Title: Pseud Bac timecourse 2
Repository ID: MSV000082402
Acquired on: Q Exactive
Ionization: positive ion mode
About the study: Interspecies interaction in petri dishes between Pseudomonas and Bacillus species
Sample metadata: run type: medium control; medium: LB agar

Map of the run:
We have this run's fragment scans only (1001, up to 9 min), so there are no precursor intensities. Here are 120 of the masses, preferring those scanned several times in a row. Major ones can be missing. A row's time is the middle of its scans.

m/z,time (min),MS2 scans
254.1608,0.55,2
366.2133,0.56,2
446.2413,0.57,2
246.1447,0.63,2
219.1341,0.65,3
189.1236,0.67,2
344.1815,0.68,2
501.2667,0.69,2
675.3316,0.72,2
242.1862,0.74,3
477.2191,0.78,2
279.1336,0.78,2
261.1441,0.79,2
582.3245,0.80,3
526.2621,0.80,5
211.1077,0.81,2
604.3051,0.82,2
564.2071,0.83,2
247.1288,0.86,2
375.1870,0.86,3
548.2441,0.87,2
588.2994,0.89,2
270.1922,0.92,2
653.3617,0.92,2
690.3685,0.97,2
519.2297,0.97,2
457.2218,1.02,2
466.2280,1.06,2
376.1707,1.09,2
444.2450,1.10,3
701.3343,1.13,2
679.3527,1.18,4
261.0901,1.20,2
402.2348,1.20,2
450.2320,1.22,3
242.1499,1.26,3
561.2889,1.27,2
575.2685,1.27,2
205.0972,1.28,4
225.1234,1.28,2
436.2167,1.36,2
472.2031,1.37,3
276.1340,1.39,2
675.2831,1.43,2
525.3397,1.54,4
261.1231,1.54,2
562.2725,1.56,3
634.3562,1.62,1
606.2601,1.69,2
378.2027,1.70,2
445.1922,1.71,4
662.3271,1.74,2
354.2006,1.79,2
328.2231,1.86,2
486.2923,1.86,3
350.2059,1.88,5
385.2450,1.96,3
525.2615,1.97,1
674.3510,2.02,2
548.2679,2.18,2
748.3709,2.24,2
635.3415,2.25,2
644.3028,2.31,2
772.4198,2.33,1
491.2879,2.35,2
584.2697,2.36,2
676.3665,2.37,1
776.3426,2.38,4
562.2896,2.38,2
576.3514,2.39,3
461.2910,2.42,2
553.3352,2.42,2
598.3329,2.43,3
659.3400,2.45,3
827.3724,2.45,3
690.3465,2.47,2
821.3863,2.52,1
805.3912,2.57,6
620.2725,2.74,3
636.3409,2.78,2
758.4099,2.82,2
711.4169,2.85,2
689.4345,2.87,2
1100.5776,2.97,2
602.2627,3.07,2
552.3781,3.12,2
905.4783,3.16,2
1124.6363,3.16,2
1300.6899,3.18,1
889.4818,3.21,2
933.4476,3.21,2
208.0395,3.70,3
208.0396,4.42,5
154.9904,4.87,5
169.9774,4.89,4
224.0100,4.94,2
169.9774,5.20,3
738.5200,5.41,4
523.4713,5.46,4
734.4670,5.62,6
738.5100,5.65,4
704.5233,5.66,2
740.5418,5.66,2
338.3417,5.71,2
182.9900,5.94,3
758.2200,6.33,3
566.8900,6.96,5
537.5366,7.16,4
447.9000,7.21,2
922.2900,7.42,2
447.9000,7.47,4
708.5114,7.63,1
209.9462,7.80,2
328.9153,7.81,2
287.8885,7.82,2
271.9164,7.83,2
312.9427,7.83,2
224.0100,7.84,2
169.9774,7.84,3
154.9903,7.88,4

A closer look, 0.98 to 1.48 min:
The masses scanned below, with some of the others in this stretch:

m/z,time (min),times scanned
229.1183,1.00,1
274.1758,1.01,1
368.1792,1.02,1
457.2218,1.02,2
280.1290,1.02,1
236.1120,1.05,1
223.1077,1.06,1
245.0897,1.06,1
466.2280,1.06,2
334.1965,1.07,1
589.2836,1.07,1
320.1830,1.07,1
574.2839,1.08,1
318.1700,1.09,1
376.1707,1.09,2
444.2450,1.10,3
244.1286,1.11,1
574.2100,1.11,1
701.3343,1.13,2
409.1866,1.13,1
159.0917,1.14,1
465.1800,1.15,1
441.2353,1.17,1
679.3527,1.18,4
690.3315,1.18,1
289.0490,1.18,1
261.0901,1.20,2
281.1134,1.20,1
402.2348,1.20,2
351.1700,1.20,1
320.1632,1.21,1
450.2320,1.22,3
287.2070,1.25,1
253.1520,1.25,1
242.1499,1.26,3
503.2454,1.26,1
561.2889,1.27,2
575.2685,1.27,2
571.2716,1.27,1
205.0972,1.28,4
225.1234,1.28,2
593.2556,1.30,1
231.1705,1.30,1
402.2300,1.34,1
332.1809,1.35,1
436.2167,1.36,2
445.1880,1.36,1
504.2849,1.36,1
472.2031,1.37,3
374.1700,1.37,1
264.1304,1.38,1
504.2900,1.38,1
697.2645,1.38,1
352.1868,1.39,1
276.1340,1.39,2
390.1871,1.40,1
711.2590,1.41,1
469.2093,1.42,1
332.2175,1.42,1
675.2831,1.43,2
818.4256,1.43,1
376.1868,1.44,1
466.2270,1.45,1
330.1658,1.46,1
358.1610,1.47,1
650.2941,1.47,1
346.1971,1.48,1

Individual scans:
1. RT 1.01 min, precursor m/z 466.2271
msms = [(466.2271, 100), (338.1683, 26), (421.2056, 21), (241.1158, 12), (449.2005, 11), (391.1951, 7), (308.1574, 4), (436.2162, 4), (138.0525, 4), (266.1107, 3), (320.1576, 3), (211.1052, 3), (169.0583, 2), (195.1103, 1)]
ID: Ion C19H33N5NaO7+, likely [M+Na]+ of C19H33N5O7; structure open.
Peak formulas, by exact mass: 466.2271 C19H33N5NaO7+ precursor; 449.2005 C19H30N4NaO7+ loss of NH3; 436.2162 C18H31N5NaO6+ loss of CH2O; 421.2056 C18H30N4NaO6+ loss of CH3NO; 391.1951 C17H28N4NaO5+ loss of C2H5NO2; 241.1158 C9H18N2NaO4+; 211.1052 C8H16N2NaO3+; 195.1103 C8H16N2NaO2+; 169.0583 C5H10N2NaO3+; 138.0525 C5H9NNaO2+

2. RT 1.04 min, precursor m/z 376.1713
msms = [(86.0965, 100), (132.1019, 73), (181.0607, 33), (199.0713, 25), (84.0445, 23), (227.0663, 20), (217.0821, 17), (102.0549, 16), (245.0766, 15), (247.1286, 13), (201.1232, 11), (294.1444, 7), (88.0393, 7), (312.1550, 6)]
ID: Tentatively Glu-Asp-Ile, CCC(C)C(NC(=O)C(CC(=O)O)NC(=O)C(N)CCC(=O)O)C(=O)O or a related isomer (C15H25N3O8, [M+H]+).
Structure candidates for C15H25N3O8 [M+H]+, most likely first: Glu-Asp-Ile, CCC(C)C(NC(=O)C(CC(=O)O)NC(=O)C(N)CCC(=O)O)C(=O)O (0.28); Glu-Asp-Leu, CC(C)CC(NC(=O)C(CC(=O)O)NC(=O)C(N)CCC(=O)O)C(=O)O (0.05); none of these (0.67)
Peak formulas, by exact mass: 312.1550 C14H22N3O5+ loss of CH2O2 + H2O; 294.1444 C14H20N3O4+; 247.1286 C10H19N2O5+ loss of C5H7NO3; 245.0766 C9H13N2O6+ loss of C6H13NO2; 227.0663 C9H11N2O5+ loss of C6H15NO3; 217.0821 C8H13N2O5+ loss of C7H13NO3; 201.1232 C9H17N2O3+ loss of C6H9NO5; 199.0713 C8H11N2O4+ loss of C7H15NO4; 181.0607 C8H9N2O3+ loss of C7H17NO5; 132.1019 C6H14NO2+; 102.0549 C4H8NO2+; 88.0393 C3H6NO2+; 86.0965 C5H12N+; 84.0445 C4H6NO+

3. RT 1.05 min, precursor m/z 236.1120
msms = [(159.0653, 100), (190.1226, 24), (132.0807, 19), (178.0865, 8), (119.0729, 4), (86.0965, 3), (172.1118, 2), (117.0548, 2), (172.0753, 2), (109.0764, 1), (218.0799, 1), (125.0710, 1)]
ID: Likely triacetin, CC(=O)OCC(COC(C)=O)OC(C)=O (C9H14O6, [M+NH4]+). This scan alone may not settle the call.
Structure candidates for C9H14O6 [M+NH4]+, most likely first: triacetin, CC(=O)OCC(COC(C)=O)OC(C)=O (0.73); none of these (0.27)
Peak formulas, by exact mass: 159.0653 C7H11O4+ loss of C2H7NO2

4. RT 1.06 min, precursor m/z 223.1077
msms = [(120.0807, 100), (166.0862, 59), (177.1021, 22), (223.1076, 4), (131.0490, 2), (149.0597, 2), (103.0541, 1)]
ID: Glycyl-L-phenylalanine, C11H14N2O3, [M+H]+, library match (level 2). SMILES NCC(=O)NC(Cc1ccccc1)C(=O)O.
Peak formulas, by exact mass: 223.1076 C11H15N2O3+ precursor; 177.1021 C10H13N2O+ loss of CH2O2; 166.0862 C9H12NO2+ from *NC(Cc1ccccc1)C(=O)O; 149.0597 C9H9O2+ from *C(Cc1ccccc1)C(=O)O; 131.0490 C9H7O+ loss of C2H8N2O2; 120.0807 C8H10N+ phenylalanine immonium; 103.0541 C8H7+ loss of C3H8N2O3

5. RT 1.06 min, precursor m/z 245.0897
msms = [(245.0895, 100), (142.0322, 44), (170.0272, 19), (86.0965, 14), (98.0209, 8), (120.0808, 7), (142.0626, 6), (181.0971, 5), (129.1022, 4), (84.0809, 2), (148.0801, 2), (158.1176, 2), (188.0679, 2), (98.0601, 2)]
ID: Appears at about the same time as scan 4, and the two masses fit one molecule, C11H14N2O3, as [M+H]+ there and [M+Na]+ here. That would make the ion C11H14N2NaO3+.

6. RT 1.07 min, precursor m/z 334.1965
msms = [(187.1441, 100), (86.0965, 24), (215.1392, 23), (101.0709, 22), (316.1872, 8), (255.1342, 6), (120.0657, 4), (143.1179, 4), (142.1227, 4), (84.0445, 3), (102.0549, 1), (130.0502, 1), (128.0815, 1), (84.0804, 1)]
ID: Ion C14H28N3O6+, likely [M+H]+ of C14H27N3O6; structure open.
Structure candidates for C14H27N3O6 [M+H]+, most likely first: Thr-Leu-Thr, CC(C)CC(NC(=O)C(N)C(C)O)C(=O)NC(C(=O)O)C(C)O (0.19); Thr-Ile-Thr, CCC(C)C(NC(=O)C(N)C(C)O)C(=O)NC(C(=O)O)C(C)O (0.11); none of these (0.70)
Peak formulas, by exact mass: 316.1872 C14H26N3O5+ loss of H2O; 255.1342 C12H19N2O4+; 215.1392 C10H19N2O3+ loss of C4H9NO3; 187.1441 C9H19N2O2+ loss of C5H9NO4; 101.0709 C4H9N2O+; 86.0965 C5H12N+

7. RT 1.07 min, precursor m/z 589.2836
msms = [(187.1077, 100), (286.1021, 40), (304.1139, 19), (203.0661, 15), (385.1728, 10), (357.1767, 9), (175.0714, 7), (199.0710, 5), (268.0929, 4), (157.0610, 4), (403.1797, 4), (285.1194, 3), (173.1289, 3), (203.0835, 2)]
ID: Ion formula probably C24H41N6O11+. This scan alone may not settle the call.
Peak formulas, by exact mass: 203.0661 C7H11N2O5+; 199.0710 C8H11N2O4+; 187.1077 C8H15N2O3+; 175.0714 C6H11N2O4+

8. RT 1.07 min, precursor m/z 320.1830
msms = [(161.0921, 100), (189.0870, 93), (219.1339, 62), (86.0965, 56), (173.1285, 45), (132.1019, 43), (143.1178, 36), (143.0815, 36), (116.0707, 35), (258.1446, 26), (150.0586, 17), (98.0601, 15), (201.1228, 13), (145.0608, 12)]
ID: Ion C13H26N3O6+, likely [M+H]+ of C13H25N3O6; structure open. Likely class: Polypeptides.
Peak formulas, by exact mass: 258.1446 C11H20N3O4+ loss of C2H6O2; 219.1339 C9H19N2O4+ loss of C4H7NO2; 201.1228 C9H17N2O3+ loss of C4H9NO3; 189.0870 C7H13N2O4+ loss of C6H13NO2; 173.1285 C8H17N2O2+ loss of C5H9NO4; 161.0921 C6H13N2O3+ loss of C7H13NO3; 145.0608 C5H9N2O3+ loss of C8H17NO3; 143.1178 C7H15N2O+ loss of C6H11NO5; 143.0815 C6H11N2O2+ loss of C7H15NO4; 132.1019 C6H14NO2+ loss of C7H12N2O4; 116.0707 C5H10NO2+; 98.0601 C5H8NO+; 86.0965 C5H12N+

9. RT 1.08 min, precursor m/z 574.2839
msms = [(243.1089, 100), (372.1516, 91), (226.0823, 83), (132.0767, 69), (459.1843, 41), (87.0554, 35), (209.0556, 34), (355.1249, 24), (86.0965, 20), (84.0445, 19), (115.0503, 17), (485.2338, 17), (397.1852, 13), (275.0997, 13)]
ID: Ion C23H40N7O10+, likely [M+H]+ of C23H39N7O10; structure open.
Peak formulas, by exact mass: 485.2338 C20H33N6O8+ loss of C3H7NO2; 459.1843 C17H27N6O9+ loss of C6H13NO; 372.1516 C14H22N5O7+; 355.1249 C14H19N4O7+; 275.0997 C9H15N4O6+; 209.0556 C9H9N2O4+; 132.0767 C4H10N3O2+; 115.0503 C4H7N2O2+; 87.0554 C3H7N2O+; 86.0965 C5H12N+; 84.0445 C4H6NO+

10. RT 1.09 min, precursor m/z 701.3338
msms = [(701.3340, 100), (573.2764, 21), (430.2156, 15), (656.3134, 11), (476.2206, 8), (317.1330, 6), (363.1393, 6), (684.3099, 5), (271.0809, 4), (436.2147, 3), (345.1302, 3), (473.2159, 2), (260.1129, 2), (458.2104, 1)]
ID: Ion C29H46N10NaO9+, likely [M+Na]+ of C29H46N10O9; structure open.
Structure candidates for C29H46N10O9 [M+Na]+, most likely first: CC(C)CC(NC(=O)CNC(=O)C(CCC(N)=O)NC(=O)C(N)Cc1cnc[nH]1)C(=O)N1CCCC1C(=O)NC(CCC(N)=O)C(=O)O (0.50); CCC(C)C(NC(=O)CNC(=O)C(CCC(N)=O)NC(=O)C(N)Cc1cnc[nH]1)C(=O)N1CCCC1C(=O)NC(CCC(N)=O)C(=O)O (in silico) (0.07); none of these (0.43)
Peak formulas, by exact mass: 701.3340 C29H46N10NaO9+ precursor; 684.3099 C29H43N9NaO9+ loss of NH3; 656.3134 C28H43N9NaO8+ loss of CH3NO

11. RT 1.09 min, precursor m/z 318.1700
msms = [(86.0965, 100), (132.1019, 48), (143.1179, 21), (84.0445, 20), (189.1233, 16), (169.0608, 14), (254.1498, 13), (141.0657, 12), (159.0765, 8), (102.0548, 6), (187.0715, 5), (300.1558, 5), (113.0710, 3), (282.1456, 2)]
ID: Small ions: 141.0657 C6H9N2O2+, 102.0548 C4H8NO2+, 86.0965 C5H12N+, 84.0445 C4H6NO+. Commonly read as 86.0965 (leucine or isoleucine immonium), 84.0445 (glutamate or glutamine fragment), though other structures fit.

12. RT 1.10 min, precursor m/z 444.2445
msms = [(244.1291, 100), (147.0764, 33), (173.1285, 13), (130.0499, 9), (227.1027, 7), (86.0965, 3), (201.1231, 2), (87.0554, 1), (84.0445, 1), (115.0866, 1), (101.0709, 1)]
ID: Elutes with scan 1, and the two masses fit one molecule, C19H33N5O7, as [M+Na]+ there and [M+H]+ here. The ion is then C19H34N5O7+.
Structure candidates for C19H33N5O7 [M+H]+, most likely first: CCC(C)C(NC(=O)C(N)CO)C(=O)N1CCCC1C(=O)NC(CCC(N)=O)C(=O)O (in silico) (0.13); CC(C)CC(NC(=O)C(N)CO)C(=O)N1CCCC1C(=O)NC(CCC(N)=O)C(=O)O (in silico) (0.06); none of these (0.81)
Peak formulas, by exact mass: 244.1291 C10H18N3O4+; 227.1027 C10H15N2O4+; 173.1285 C8H17N2O2+; 147.0764 C5H11N2O3+; 130.0499 C5H8NO3+

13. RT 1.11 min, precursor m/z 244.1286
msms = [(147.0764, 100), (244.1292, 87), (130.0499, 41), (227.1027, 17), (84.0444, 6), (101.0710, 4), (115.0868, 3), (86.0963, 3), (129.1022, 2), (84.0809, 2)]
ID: [M+H]+ of C10H17N3O4; probably Pro-Gln, NC(=O)CCC(NC(=O)C1CCCN1)C(=O)O or a near isomer.
Peak formulas, by exact mass: 244.1292 C10H18N3O4+ precursor; 227.1027 C10H15N2O4+ loss of NH3; 147.0764 C5H11N2O3+ loss of C5H7NO; 130.0499 C5H8NO3+ loss of C5H10N2O; 101.0710 C4H9N2O+ loss of C6H9NO3; 84.0444 C4H6NO+ loss of C6H12N2O3

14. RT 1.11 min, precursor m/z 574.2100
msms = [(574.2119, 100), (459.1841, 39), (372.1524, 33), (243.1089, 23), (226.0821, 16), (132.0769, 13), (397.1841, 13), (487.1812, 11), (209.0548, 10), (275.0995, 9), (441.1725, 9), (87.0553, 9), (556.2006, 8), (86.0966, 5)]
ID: Neutral losses: H2O to 556.2006. Small ions: 87.0553 C3H7N2O+, 86.0966 C5H12N+. Ranked ion formulas (unconfirmed): C20H36N3O16+, score 0.49; C21H32N7O12+, score 0.31.

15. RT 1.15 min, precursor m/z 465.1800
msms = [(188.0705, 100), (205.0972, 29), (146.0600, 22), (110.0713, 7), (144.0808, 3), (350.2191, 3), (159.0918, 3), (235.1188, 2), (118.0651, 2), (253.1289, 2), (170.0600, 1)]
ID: Ion formula probably C21H29N4O6S+.
Structure candidates for C21H28N4O6S [M+H]+, most likely first: CSCCC(NC(=O)C(N)CCC(=O)O)C(=O)NC(Cc1c[nH]c2ccccc12)C(=O)O (0.15); CSCCC(N)C(=O)NC(CCC(=O)O)C(=O)NC(Cc1c[nH]c2ccccc12)C(=O)O (0.10); none of these (0.75)
Peak formulas, by exact mass: 205.0972 C11H13N2O2+; 188.0705 C11H10NO2+; 146.0600 C9H8NO+; 110.0713 C5H8N3+

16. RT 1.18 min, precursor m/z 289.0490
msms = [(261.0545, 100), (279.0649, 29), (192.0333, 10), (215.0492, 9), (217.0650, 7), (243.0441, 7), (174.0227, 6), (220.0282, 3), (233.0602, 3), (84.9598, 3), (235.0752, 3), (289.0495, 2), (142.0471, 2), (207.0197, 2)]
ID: Neutral losses: CO to 261.0545. Ranked ion formulas (unconfirmed): C10H13N2O6S+, score 0.68; C13H10ClN4O2+, score 0.23. The first would be C10H12N2O6S as [M+H]+. Under C10H13N2O6S+: assigned ions: 261.0545 C9H13N2O5S+, 243.0441 C9H11N2O4S+, 217.0650 C8H13N2O3S+, 215.0492 C8H11N2O3S+, 192.0333 C6H10NO4S+, 174.0227 C6H8NO3S+.

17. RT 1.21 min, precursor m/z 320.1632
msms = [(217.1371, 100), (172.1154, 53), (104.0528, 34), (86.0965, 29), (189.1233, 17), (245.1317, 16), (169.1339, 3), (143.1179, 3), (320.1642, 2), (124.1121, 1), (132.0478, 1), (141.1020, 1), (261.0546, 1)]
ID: Tentatively Met-Leu-Gly, CSCCC(N)C(=O)NC(CC(C)C)C(=O)NCC(=O)O or a related isomer (C13H25N3O4S, [M+H]+).
Structure candidates for C13H25N3O4S [M+H]+, most likely first: Met-Leu-Gly, CSCCC(N)C(=O)NC(CC(C)C)C(=O)NCC(=O)O (0.19); Met-Ile-Gly, CCC(C)C(NC(=O)C(N)CCSC)C(=O)NCC(=O)O (0.11); none of these (0.70)
Peak formulas, by exact mass: 320.1642 C13H26N3O4S+ precursor; 245.1317 C11H21N2O2S+ loss of C2H5NO2; 217.1371 C10H21N2OS+ loss of C3H5NO3; 189.1233 C8H17N2O3+ loss of C5H9NOS; 172.1154 C9H18NS+ loss of C4H8N2O4; 104.0528 C4H10NS+; 86.0965 C5H12N+

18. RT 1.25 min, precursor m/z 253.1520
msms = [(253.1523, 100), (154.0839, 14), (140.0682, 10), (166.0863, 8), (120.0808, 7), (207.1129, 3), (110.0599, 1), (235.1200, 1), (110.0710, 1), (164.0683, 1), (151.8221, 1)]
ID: [M+Na]+ of C11H22N2O3; probably H-Ile-Val-OH, CCC(C)C(N)C(=O)NC(C(=O)O)C(C)C or a near isomer. Likely class: Carboxylic acids and derivatives. This ion alone may not settle the call.
Peak formulas, by exact mass: 253.1523 C11H22N2NaO3+ precursor; 166.0863 C9H12NO2+; 164.0683 C7H11NNaO2+ loss of C4H11NO; 154.0839 C6H13NNaO2+ loss of C5H9NO; 140.0682 C5H11NNaO2+ loss of C6H11NO; 120.0808 C8H10N+; 110.0599 C6H8NO+

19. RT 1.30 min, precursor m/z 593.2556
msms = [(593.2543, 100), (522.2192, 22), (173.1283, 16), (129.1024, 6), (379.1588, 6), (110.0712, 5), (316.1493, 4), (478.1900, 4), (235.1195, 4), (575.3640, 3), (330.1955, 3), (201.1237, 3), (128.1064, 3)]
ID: Ion C24H38N6NaO10+, likely [M+Na]+ of C24H38N6O10; structure open. This ion alone may not settle the call.
Peak formulas, by exact mass: 593.2543 C24H38N6NaO10+ precursor; 478.1900 C19H29N5NaO8+ loss of C5H9NO2; 201.1237 C9H17N2O3+; 173.1283 C8H17N2O2+; 129.1024 C6H13N2O+; 128.1064 C7H14NO+; 110.0712 C5H8N3+

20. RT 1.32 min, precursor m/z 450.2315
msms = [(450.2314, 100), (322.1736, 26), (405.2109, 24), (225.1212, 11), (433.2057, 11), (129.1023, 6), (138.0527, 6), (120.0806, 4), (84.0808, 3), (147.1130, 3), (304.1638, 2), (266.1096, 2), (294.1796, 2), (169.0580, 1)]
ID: Ion C19H33N5NaO6+, likely [M+Na]+ of C19H33N5O6; structure open.
Structure candidates for C19H33N5O6 [M+Na]+, most likely first: CC(C)CC(NC(=O)C(C)N)C(=O)N1CCCC1C(=O)NC(CCC(N)=O)C(=O)O (in silico) (0.14); CCC(C)C(NC(=O)C(C)N)C(=O)N1CCCC1C(=O)NC(CCC(N)=O)C(=O)O (in silico) (0.05); none of these (0.81)
Peak formulas, by exact mass: 450.2314 C19H33N5NaO6+ precursor; 433.2057 C19H30N4NaO6+ loss of NH3; 405.2109 C18H30N4NaO5+ loss of CH3NO; 225.1212 C9H18N2NaO3+; 169.0580 C5H10N2NaO3+; 147.1130 C6H15N2O2+; 138.0527 C5H9NNaO2+; 129.1023 C6H13N2O+; 120.0806 C8H10N+; 84.0808 C5H10N+

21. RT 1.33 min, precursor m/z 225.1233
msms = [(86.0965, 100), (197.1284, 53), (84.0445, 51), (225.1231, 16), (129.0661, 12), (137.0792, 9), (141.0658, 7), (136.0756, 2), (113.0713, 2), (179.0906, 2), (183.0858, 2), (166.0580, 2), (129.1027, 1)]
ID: Composition C11H17N2O3+; not identified further. Likely class: Carboxylic acids and derivatives.
Structure candidates, most likely first: Pyroglutamylleucine, CC(C)CC(NC(=O)C1CCC(=O)N1)C(=O)O as [M+H-H2O]+ (0.14); CC(C)CC1NC(=O)C(CCC(=O)O)NC1=O as [M+H-H2O]+ (0.13); CC(C)CC1NC(=O)C2CC(=O)CN2C1=O as [M+H]+ (in silico) (0.03); none of these (0.70)
Peak formulas, by exact mass: 225.1231 C11H17N2O3+ precursor; 197.1284 C10H17N2O2+ loss of CO; 141.0658 C6H9N2O2+ loss of C5H8O; 129.0661 C5H9N2O2+ loss of C6H8O; 86.0965 C5H12N+ loss of C6H5NO3; 84.0445 C4H6NO+ loss of C7H11NO2

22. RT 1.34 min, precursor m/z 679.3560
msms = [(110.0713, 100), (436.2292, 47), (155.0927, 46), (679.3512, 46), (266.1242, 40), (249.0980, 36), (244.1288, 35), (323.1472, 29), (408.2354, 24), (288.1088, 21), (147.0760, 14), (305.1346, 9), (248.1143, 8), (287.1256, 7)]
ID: This mass peaks at the same time as that of scan 10, and the two masses fit one molecule, C29H46N10O9, as [M+Na]+ there and [M+H]+ here. That would make the ion C29H47N10O9+.
Peak formulas, by exact mass: 679.3512 C29H47N10O9+ precursor; 287.1256 C13H15N6O2+; 244.1288 C10H18N3O4+; 155.0927 C6H11N4O+; 147.0760 C5H11N2O3+; 110.0713 C5H8N3+

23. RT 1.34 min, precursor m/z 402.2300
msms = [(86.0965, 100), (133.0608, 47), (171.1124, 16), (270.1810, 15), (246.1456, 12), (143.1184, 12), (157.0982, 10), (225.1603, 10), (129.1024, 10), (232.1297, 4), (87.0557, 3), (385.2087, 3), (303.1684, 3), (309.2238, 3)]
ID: Small ions: 143.1184 C7H15N2O+, 129.1024 C6H13N2O+, 86.0965 C5H12N+. Commonly read as 86.0965 (leucine or isoleucine immonium), though other structures fit.

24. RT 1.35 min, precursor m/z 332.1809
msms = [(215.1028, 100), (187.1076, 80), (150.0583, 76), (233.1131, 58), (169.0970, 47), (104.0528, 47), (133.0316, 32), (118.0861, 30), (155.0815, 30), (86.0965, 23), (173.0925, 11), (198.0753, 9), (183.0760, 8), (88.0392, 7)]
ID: Small ions: 118.0861 C5H12NO2+, 88.0392 C3H6NO2+, 86.0965 C5H12N+. Commonly read as 86.0965 (leucine or isoleucine immonium), though other structures fit.

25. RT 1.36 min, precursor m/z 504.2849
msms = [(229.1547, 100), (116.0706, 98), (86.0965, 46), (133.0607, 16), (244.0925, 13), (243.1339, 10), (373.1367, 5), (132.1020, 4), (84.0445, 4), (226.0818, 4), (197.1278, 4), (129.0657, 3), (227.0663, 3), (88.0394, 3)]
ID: Small ions: 116.0706 C5H10NO2+, 86.0965 C5H12N+. Commonly read as 86.0965 (leucine or isoleucine immonium), though other structures fit.

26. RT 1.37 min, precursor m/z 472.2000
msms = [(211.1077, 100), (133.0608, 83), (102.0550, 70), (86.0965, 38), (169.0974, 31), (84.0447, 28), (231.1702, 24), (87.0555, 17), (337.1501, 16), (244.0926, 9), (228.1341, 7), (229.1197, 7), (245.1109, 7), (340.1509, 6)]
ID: Ion C19H30N5O9+, likely [M+H]+ of C19H29N5O9; structure open.
Peak formulas, by exact mass: 340.1509 C15H22N3O6+ loss of C4H8N2O3; 244.0926 C9H14N3O5+; 231.1702 C11H23N2O3+; 229.1197 C10H17N2O4+; 228.1341 C10H18N3O3+; 211.1077 C10H15N2O3+; 169.0974 C8H13N2O2+; 133.0608 C4H9N2O3+; 102.0550 C4H8NO2+; 87.0555 C3H7N2O+; 86.0965 C5H12N+; 84.0447 C4H6NO+

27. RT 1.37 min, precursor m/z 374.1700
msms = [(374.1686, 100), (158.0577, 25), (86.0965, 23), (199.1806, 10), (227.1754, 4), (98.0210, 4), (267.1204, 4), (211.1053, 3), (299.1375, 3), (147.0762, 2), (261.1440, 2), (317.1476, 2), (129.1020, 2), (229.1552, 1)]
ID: Tentatively Tyr-Leu-Gly, CC(C)CC(NC(=O)C(N)Cc1ccc(O)cc1)C(=O)NCC(=O)O or a related isomer (C17H25N3O5, [M+Na]+).
Structure candidates for C17H25N3O5 [M+Na]+, most likely first: Tyr-Leu-Gly, CC(C)CC(NC(=O)C(N)Cc1ccc(O)cc1)C(=O)NCC(=O)O (0.10); none of these (0.90)
Peak formulas, by exact mass: 374.1686 C17H25N3NaO5+ precursor; 317.1476 C15H22N2NaO4+ loss of C2H3NO; 299.1375 C15H20N2NaO3+ loss of C2H5NO2; 267.1204 C12H20NaO5+ loss of C5H5N3; 261.1440 C11H21N2O5+ loss of C6H4NNa; 227.1754 C12H23N2O2+ loss of C5H2NNaO3; 211.1053 C8H16N2NaO3+ loss of C9H9NO2; 199.1806 C11H23N2O+ loss of C6H2NNaO4; 158.0577 C8H9NNaO+; 147.0762 C5H11N2O3+; 129.1020 C6H13N2O+; 98.0210 C2H5NNaO2+; 86.0965 C5H12N+

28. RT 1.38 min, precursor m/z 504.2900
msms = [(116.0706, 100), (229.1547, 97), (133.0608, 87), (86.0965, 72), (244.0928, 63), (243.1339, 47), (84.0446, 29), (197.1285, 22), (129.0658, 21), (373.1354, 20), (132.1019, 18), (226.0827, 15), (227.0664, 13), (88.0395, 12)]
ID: Small ions: 129.0658 C5H9N2O2+, 116.0706 C5H10NO2+, 88.0395 C3H6NO2+, 86.0965 C5H12N+, 84.0446 C4H6NO+. Commonly read as 84.0446 (glutamate or glutamine fragment), though other structures fit.

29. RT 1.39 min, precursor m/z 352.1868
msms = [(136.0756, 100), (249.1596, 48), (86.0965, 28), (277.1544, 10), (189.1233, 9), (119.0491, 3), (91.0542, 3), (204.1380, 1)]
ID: Comes out with scan 27, and the two masses fit one molecule, C17H25N3O5, as [M+Na]+ there and [M+H]+ here. Tentatively Tyr-Leu-Gly, CC(C)CC(NC(=O)C(N)Cc1ccc(O)cc1)C(=O)NCC(=O)O or a related isomer (C17H25N3O5, [M+H]+).
Structure candidates for C17H25N3O5 [M+H]+, most likely first: Tyr-Leu-Gly, CC(C)CC(NC(=O)C(N)Cc1ccc(O)cc1)C(=O)NCC(=O)O (0.40); Tyr-Ile-Gly, CCC(C)C(NC(=O)C(N)Cc1ccc(O)cc1)C(=O)NCC(=O)O (0.11); none of these (0.49)
Peak formulas, by exact mass: 277.1544 C15H21N2O3+ loss of C2H5NO2; 249.1596 C14H21N2O2+ loss of C3H5NO3; 189.1233 C8H17N2O3+ loss of C9H9NO2; 136.0756 C8H10NO+; 86.0965 C5H12N+

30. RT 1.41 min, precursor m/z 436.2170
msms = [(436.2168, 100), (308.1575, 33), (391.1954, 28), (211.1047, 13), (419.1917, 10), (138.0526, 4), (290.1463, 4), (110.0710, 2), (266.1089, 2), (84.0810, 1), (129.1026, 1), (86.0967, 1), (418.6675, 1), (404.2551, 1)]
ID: Ion C18H31N5NaO6+, likely [M+Na]+ of C18H31N5O6; structure open.
Structure candidates for C18H31N5O6 [M+Na]+, most likely first: CC(C)CC(N)C(=O)NCC(=O)N1CCCC1C(=O)NC(CCC(N)=O)C(=O)O (in silico) (0.07); CCC(C)C(N)C(=O)NCC(=O)N1CCCC1C(=O)NC(CCC(N)=O)C(=O)O (in silico) (0.03); none of these (0.90)
Peak formulas, by exact mass: 436.2168 C18H31N5NaO6+ precursor; 419.1917 C18H28N4NaO6+ loss of NH3; 391.1954 C17H28N4NaO5+ loss of CH3NO; 266.1089 C7H16N5O6+ loss of C11H15Na; 138.0526 C5H9NNaO2+; 129.1026 C6H13N2O+; 110.0710 C5H8N3+; 86.0967 C5H12N+; 84.0810 C5H10N+

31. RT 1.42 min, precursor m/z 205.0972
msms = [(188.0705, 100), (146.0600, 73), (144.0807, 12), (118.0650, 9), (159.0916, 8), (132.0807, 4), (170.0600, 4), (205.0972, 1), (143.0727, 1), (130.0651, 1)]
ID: Level 2: Tryptophan | C11H12N2O2 | [M+H]+ | NC(Cc1c[nH]c2ccccc12)C(=O)O Could also be O=C(O)CNCc1c[nH]c2ccccc12.
Peak formulas, by exact mass: 205.0972 C11H13N2O2+ precursor; 188.0705 C11H10NO2+ loss of NH3; 170.0600 C11H8NO+ loss of H2O + NH3; 159.0916 C10H11N2+ loss of CH2O2; 146.0600 C9H8NO+ loss of C2H5NO; 144.0807 C10H10N+ loss of CH3NO2; 132.0807 C9H10N+ loss of C2H3NO2; 130.0651 C9H8N+ loss of C2H5NO2; 118.0650 C8H8N+ loss of C3H5NO2

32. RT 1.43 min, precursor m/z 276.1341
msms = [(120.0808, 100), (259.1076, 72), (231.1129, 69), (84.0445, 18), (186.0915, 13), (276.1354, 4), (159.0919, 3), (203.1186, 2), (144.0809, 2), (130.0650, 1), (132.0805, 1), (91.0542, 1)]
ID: Composition C14H18N3O3+; not identified further.
Peak formulas, by exact mass: 276.1354 C14H18N3O3+ precursor; 259.1076 C14H15N2O3+ loss of NH3; 231.1129 C13H15N2O2+ loss of CH3NO; 186.0915 C12H12NO+ loss of C2H6N2O2; 120.0808 C8H10N+ loss of C6H8N2O3; 84.0445 C4H6NO+ loss of C10H12N2O2

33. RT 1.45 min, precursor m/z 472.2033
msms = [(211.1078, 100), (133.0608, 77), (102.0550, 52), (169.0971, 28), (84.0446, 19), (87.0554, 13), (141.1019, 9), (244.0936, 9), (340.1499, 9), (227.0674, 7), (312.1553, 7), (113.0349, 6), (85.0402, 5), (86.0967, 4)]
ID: Ion C19H30N5O9+, likely [M+H]+ of C19H29N5O9; structure open.
Peak formulas, by exact mass: 340.1499 C15H22N3O6+ loss of C4H8N2O3; 312.1553 C14H22N3O5+ loss of C5H8N2O4; 244.0936 C9H14N3O5+; 227.0674 C9H11N2O5+; 211.1078 C10H15N2O3+; 169.0971 C8H13N2O2+; 141.1019 C7H13N2O+; 133.0608 C4H9N2O3+; 113.0349 C4H5N2O2+; 102.0550 C4H8NO2+; 87.0554 C3H7N2O+; 85.0402 C3H5N2O+; 84.0446 C4H6NO+

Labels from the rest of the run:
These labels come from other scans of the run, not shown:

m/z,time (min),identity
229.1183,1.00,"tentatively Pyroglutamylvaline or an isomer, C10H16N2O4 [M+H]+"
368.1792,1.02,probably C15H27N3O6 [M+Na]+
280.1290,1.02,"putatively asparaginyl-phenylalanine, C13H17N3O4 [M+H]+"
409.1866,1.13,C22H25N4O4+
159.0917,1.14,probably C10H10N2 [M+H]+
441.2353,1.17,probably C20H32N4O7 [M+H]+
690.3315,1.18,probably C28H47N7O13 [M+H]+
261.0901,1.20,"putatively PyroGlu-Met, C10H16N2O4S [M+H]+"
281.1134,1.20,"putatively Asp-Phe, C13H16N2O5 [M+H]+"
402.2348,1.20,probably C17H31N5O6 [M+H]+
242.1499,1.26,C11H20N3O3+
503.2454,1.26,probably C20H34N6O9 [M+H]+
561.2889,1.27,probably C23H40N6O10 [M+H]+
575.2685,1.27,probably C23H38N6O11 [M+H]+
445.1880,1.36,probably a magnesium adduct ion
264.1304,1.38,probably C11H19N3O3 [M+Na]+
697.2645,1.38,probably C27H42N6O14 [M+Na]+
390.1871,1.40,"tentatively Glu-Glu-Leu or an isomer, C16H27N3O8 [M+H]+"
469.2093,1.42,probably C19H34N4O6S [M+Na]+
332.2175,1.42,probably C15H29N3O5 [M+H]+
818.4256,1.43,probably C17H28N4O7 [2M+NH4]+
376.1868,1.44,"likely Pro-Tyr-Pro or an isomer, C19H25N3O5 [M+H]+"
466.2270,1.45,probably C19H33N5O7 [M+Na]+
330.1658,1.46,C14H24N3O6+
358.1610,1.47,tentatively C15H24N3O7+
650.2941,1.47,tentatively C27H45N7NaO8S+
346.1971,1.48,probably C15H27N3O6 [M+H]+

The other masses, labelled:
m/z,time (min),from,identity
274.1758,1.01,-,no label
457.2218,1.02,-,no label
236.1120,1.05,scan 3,"likely triacetin, C9H14O6 [M+NH4]+"
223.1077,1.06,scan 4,"putatively Glycyl-L-phenylalanine, C11H14N2O3 [M+H]+"
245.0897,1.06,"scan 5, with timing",probably [M+Na]+ of the molecule that gives 223.1077 (putatively Glycyl-L-phenylalanine)
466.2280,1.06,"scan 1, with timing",probably [M+Na]+ of the molecule that gives 444.2450 (C19H33N5O7)
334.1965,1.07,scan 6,probably C14H27N3O6 [M+H]+
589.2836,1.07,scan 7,tentatively C24H41N6O11+
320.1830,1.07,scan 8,probably C13H25N3O6 [M+H]+
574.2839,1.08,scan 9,probably C23H39N7O10 [M+H]+
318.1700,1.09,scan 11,no label
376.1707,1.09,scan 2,"tentatively Glu-Asp-Ile or an isomer, C15H25N3O8 [M+H]+"
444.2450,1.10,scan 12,probably C19H33N5O7 [M+H]+
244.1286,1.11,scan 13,"likely Pro-Gln or an isomer, C10H17N3O4 [M+H]+"
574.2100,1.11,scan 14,no label
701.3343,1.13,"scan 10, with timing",probably [M+Na]+ of the molecule that gives 679.3527 (C29H46N10O9)
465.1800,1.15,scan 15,tentatively C21H29N4O6S+
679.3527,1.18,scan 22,probably C29H46N10O9 [M+H]+
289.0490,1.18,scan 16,no label
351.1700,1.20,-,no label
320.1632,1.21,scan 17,"tentatively Met-Leu-Gly or an isomer, C13H25N3O4S [M+H]+"
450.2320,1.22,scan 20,probably C19H33N5O6 [M+Na]+
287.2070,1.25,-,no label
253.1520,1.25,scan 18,"likely H-Ile-Val-OH or an isomer, C11H22N2O3 [M+Na]+"
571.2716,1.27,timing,probably [M+H]+ of the molecule that gives 593.2556 (C24H38N6O10)
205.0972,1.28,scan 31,"putatively Tryptophan or an isomer, C11H12N2O2 [M+H]+"
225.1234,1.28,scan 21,C11H17N2O3+
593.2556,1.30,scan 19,probably C24H38N6O10 [M+Na]+
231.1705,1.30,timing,probably [M+H]+ of the molecule that gives 253.1520 (likely H-Ile-Val-OH or an isomer)
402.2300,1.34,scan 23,no label
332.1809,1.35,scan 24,no label
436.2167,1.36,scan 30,probably C18H31N5O6 [M+Na]+
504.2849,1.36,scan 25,no label
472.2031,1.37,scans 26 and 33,probably C19H29N5O9 [M+H]+
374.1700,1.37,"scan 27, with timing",probably [M+Na]+ of the molecule that gives 352.1868 (tentatively Tyr-Leu-Gly or an isomer)
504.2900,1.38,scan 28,no label
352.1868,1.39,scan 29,"tentatively Tyr-Leu-Gly or an isomer, C17H25N3O5 [M+H]+"
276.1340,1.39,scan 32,C14H18N3O3+
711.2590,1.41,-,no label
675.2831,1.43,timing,probably [M+H]+ of the molecule that gives 697.2645 (C27H42N6O14)

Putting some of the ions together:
- At 1.06 min, 2 masses probably come from one molecule, putatively Glycyl-L-phenylalanine (C11H14N2O3): 223.1077 [M+H]+ and 245.0897 [M+Na]+.
- At 1.10 min, 2 masses probably come from one molecule, C19H33N5O7: 444.2450 [M+H]+ and 466.2280 [M+Na]+.
- At 1.18 min, 2 masses probably come from one molecule, C29H46N10O9: 679.3527 [M+H]+ and 701.3343 [M+Na]+.
- At 1.25 min, 2 masses probably come from one molecule, likely H-Ile-Val-OH or an isomer (C11H22N2O3): 253.1520 [M+Na]+ and 231.1705 [M+H]+.
- At 1.30 min, 2 masses probably come from one molecule, C24H38N6O10: 593.2556 [M+Na]+ and 571.2716 [M+H]+.
- At 1.38 min, 2 masses probably come from one molecule, C27H42N6O14: 697.2645 [M+Na]+ and 675.2831 [M+H]+.
- At 1.39 min, 2 masses probably come from one molecule, tentatively Tyr-Leu-Gly or an isomer (C17H25N3O5): 352.1868 [M+H]+ and 374.1700 [M+Na]+.